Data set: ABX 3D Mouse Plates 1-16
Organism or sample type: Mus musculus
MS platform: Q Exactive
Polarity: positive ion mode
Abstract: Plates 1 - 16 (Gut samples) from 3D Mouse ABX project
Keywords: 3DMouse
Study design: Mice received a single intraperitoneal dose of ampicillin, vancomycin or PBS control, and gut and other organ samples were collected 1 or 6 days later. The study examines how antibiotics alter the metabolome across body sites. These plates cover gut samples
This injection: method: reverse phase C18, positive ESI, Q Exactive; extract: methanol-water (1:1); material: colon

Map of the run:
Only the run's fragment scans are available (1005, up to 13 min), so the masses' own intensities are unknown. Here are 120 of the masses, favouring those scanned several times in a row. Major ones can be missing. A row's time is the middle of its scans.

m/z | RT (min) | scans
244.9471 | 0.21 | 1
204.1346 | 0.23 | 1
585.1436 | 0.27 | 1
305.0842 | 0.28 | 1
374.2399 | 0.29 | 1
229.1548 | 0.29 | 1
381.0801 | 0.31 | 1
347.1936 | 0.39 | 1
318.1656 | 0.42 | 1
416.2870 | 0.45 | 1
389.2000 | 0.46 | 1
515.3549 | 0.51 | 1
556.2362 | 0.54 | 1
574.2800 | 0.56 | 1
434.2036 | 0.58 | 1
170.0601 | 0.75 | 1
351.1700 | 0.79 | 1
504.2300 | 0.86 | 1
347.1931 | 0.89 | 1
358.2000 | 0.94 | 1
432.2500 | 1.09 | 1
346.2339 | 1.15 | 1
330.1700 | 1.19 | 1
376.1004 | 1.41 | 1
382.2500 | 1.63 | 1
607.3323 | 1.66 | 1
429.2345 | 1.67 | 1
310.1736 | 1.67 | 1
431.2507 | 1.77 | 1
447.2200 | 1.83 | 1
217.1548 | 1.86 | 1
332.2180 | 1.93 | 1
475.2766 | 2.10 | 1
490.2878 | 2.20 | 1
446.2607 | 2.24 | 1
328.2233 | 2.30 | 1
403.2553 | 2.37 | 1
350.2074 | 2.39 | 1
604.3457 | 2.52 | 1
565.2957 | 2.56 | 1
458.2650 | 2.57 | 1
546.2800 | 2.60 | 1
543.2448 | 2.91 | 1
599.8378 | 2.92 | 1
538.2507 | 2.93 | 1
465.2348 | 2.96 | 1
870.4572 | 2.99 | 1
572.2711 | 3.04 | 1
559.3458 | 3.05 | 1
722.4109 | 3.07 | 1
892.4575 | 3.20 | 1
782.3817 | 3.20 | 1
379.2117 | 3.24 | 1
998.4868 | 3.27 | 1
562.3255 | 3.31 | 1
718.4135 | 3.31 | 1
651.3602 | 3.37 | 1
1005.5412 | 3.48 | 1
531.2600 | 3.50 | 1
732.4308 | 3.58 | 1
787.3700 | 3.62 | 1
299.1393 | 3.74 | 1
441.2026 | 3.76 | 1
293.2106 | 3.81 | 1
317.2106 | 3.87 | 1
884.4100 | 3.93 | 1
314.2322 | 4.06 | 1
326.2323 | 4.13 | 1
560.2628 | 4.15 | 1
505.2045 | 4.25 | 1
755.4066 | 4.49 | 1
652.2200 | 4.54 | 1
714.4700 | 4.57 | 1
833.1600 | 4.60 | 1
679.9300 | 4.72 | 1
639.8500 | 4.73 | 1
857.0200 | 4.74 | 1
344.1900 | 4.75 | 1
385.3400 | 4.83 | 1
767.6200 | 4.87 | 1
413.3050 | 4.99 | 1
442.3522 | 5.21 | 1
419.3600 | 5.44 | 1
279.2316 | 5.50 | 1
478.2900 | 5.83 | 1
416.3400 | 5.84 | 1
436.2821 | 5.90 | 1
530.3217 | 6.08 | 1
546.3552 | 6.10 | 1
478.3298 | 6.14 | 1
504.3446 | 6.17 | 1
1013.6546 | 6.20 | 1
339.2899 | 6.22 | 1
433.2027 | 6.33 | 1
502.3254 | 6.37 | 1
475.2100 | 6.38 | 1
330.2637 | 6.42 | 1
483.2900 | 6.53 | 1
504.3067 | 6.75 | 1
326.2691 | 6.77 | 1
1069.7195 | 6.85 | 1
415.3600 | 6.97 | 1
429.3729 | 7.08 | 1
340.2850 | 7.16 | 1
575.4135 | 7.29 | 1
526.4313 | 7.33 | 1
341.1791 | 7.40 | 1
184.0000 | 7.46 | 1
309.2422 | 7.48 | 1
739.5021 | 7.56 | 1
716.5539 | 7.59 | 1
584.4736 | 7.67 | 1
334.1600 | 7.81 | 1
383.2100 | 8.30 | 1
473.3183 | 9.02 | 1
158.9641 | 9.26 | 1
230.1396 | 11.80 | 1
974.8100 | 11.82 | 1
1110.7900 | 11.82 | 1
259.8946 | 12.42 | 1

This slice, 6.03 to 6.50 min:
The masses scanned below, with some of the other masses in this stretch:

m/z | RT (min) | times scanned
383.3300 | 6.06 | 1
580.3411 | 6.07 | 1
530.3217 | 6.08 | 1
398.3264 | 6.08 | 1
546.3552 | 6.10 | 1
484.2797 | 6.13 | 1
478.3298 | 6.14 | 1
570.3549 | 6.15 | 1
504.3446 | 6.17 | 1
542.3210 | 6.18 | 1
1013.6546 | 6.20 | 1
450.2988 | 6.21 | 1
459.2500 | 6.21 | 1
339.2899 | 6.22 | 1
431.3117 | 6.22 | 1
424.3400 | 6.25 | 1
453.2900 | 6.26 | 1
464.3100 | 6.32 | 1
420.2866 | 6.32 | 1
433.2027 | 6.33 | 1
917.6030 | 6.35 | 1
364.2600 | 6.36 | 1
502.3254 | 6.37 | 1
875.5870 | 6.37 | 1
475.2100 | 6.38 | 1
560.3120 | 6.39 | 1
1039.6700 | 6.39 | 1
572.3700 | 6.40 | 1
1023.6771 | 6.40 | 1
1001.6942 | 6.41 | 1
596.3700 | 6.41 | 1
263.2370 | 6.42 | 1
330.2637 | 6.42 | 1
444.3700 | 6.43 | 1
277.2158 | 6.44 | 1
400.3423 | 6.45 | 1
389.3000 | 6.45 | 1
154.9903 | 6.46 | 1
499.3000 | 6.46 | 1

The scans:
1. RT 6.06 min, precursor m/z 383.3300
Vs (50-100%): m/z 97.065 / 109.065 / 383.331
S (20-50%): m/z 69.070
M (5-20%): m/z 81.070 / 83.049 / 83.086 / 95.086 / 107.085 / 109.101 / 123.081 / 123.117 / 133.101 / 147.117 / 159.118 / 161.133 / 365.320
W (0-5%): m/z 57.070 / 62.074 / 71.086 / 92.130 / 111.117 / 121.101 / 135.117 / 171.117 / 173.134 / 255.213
Fragments: 109.065 C7H9O+, 97.065 C6H9O+. The ion is C27H43O+. Class: Steroids and steroid derivatives.

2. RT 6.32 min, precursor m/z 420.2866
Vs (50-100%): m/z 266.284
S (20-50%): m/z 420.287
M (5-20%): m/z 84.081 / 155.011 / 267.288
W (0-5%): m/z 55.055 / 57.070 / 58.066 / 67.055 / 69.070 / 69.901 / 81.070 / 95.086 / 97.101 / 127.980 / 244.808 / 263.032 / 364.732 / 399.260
Tentative composition C21H43NO5P+. Another ion of the same compound would help confirm this.

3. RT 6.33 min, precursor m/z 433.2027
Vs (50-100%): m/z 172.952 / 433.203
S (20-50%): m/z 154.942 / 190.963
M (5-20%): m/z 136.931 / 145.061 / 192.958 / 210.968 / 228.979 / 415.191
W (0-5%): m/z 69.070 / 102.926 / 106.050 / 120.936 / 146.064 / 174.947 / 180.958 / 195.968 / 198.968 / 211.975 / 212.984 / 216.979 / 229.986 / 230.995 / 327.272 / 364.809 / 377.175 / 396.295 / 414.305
Losses from the precursor: H2O to 415.191. By mass alone: 145.061 C5H9N2O3+. No formula scored well. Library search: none.

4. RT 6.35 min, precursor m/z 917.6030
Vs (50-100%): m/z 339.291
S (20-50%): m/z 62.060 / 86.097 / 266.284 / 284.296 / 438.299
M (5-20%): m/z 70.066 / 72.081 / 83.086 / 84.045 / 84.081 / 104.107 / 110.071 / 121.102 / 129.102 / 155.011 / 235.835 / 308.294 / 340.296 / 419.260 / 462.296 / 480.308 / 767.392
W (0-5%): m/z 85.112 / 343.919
By mass alone: 104.107 C5H14NO+, 86.097 C5H12N+, 84.081 C5H10N+, 70.066 C4H8N+, 62.060 C2H8NO+. No formula scored well. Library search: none.

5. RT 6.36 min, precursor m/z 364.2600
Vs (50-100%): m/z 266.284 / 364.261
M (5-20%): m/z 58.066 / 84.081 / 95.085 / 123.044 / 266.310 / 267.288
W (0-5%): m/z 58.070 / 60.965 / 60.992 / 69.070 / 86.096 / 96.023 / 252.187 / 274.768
Losses from the precursor: H3PO4 to 266.284. Probably SPBP 18:0;O2, C18H40NO5P, as [M+H-H2O]+.

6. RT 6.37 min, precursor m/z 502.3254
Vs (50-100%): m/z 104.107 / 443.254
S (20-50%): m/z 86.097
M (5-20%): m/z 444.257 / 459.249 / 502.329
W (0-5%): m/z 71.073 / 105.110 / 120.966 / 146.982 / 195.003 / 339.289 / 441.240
Losses from the precursor: C3H9N to 443.254. Fragment formulas: 443.254 C21H41NaO6P+, 146.982 C2H5NaO4P+, 104.107 C5H14NO+, 86.097 C5H12N+. C24H50NNaO6P+; most likely C24H50NO6P as [M+Na]+. No structure assigned. Class: Glycerophospholipids.

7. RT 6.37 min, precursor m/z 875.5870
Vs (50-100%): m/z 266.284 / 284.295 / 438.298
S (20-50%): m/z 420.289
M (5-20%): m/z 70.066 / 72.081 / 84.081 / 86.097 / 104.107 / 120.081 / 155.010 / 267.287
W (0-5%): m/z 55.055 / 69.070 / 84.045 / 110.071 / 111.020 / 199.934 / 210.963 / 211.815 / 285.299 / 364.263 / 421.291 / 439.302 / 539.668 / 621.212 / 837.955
Probably LPE O-16:1, C21H44NO6P, as [2M+H]+. Another ion of the same compound would help confirm this.

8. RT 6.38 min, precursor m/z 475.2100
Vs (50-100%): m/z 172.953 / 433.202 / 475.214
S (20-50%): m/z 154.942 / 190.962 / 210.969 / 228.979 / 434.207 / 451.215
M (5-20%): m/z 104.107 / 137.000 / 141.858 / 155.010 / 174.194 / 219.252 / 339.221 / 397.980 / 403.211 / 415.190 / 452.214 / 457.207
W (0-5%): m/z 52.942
Losses from the precursor: C2H4O2 to 415.190. By mass alone: 104.107 C5H14NO+. No formula scored well. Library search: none.

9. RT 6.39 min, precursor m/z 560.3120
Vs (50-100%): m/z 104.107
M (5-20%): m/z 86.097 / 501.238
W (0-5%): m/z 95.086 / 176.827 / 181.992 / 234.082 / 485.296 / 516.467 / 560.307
Losses from the precursor: C3H9N to 501.238. Assigned ions: 104.107 C5H14NO+, 86.097 C5H12N+. Probably LPC 18:1, C26H52NO7P, as [M+K]+.

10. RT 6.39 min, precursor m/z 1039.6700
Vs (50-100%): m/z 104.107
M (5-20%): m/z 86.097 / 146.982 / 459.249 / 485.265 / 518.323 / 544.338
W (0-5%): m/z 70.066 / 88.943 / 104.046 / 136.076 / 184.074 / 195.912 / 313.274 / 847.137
Probably LPC 18:2, C26H50NO7P, as [2M+H]+. Another ion of the same compound would help confirm this.

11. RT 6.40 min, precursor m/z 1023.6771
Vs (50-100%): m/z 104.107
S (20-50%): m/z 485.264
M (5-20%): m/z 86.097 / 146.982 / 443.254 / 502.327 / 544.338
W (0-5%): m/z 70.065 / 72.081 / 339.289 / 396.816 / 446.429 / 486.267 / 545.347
By mass alone: 104.107 C5H14NO+, 86.097 C5H12N+. No formula scored well. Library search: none.

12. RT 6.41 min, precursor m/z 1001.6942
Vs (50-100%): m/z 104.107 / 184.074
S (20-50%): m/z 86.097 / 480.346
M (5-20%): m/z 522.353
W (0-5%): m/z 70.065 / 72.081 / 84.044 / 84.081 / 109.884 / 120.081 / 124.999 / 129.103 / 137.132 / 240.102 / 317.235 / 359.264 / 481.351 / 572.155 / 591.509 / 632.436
By mass alone: 104.107 C5H14NO+, 86.097 C5H12N+. No formula scored well. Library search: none.

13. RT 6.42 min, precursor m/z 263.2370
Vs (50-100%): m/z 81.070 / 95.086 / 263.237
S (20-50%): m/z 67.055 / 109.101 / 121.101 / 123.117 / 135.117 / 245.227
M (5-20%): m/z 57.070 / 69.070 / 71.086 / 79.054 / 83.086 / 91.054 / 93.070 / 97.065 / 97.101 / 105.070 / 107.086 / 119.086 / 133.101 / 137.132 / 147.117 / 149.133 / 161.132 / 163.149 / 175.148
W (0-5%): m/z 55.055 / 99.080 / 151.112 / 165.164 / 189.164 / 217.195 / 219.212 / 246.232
Losses from the precursor: H2O to 245.227. Fragment formulas: 95.086 C7H11+, 81.070 C6H9+. The ion is C18H31O+. Class: Fatty Acyls.

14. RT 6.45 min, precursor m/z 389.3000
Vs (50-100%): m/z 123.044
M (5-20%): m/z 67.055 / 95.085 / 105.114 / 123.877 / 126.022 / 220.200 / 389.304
By mass alone: 105.114 C3H13N4+, 95.085 C7H11+, 67.055 C5H7+. No formula scored well. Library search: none.

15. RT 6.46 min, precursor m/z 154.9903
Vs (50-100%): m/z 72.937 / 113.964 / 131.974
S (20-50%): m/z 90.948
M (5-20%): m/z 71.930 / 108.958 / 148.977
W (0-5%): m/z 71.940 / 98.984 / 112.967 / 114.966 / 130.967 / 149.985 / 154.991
Reads as inorganic or metal-containing ion.

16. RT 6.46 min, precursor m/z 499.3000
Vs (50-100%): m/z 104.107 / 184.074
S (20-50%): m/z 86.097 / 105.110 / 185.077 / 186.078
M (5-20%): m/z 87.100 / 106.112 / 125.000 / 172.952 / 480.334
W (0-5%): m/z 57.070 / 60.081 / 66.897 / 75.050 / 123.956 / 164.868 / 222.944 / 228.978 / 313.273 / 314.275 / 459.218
By mass alone: 104.107 C5H14NO+, 86.097 C5H12N+. No formula scored well. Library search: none.

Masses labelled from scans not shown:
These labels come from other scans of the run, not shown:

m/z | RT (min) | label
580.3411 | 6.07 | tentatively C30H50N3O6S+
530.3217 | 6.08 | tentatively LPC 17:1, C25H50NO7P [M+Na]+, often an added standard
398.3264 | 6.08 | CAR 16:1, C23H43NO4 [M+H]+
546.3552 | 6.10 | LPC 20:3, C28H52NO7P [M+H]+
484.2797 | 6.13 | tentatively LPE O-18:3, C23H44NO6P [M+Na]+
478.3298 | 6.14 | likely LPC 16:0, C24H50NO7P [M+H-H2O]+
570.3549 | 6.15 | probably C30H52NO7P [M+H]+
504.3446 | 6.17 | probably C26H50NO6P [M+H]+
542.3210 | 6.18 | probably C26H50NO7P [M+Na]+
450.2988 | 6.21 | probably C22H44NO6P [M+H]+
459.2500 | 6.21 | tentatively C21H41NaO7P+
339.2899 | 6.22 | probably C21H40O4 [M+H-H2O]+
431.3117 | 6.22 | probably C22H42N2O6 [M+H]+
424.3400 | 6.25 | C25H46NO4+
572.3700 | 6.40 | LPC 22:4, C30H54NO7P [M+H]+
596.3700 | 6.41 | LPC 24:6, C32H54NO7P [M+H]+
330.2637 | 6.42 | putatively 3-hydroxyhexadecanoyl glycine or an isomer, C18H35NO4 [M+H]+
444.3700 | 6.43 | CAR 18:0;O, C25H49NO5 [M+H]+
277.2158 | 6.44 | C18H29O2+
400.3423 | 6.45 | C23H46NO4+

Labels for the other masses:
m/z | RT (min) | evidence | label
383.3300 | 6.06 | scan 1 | C27H43O+
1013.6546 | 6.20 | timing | probably [2M+Na]+ of the molecule that gives 478.3298 (likely LPC 16:0)
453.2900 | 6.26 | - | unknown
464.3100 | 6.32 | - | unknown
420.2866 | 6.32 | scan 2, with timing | probably [M+H-H2O]+ of the molecule that gives 875.5870 (likely LPE O-16:1)
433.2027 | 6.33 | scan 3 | unknown
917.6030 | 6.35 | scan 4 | unknown
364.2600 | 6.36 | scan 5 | likely SPBP 18:0;O2, C18H40NO5P [M+H-H2O]+
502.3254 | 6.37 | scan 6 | probably C24H50NO6P [M+Na]+
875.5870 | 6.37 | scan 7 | likely LPE O-16:1, C21H44NO6P [2M+H]+
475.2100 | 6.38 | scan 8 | unknown
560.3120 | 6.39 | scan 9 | likely LPC 18:1, C26H52NO7P [M+K]+
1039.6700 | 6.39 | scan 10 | likely LPC 18:2, C26H50NO7P [2M+H]+
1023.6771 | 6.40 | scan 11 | unknown
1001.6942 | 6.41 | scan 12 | unknown
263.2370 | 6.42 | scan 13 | C18H31O+
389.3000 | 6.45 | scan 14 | unknown
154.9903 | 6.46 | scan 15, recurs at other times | probably an inorganic or metal-containing ion (perhaps background, or a peak's tail)
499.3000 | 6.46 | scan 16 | unknown

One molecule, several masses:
- At 6.14 min, 2 masses probably come from one molecule, likely LPC 16:0 (C24H50NO7P): 478.3298 [M+H-H2O]+ and 1013.6546 [2M+Na]+.
- At 6.37 min, 2 masses probably come from one molecule, likely LPE O-16:1 (C21H44NO6P): 875.5870 [2M+H]+ and 420.2866 [M+H-H2O]+.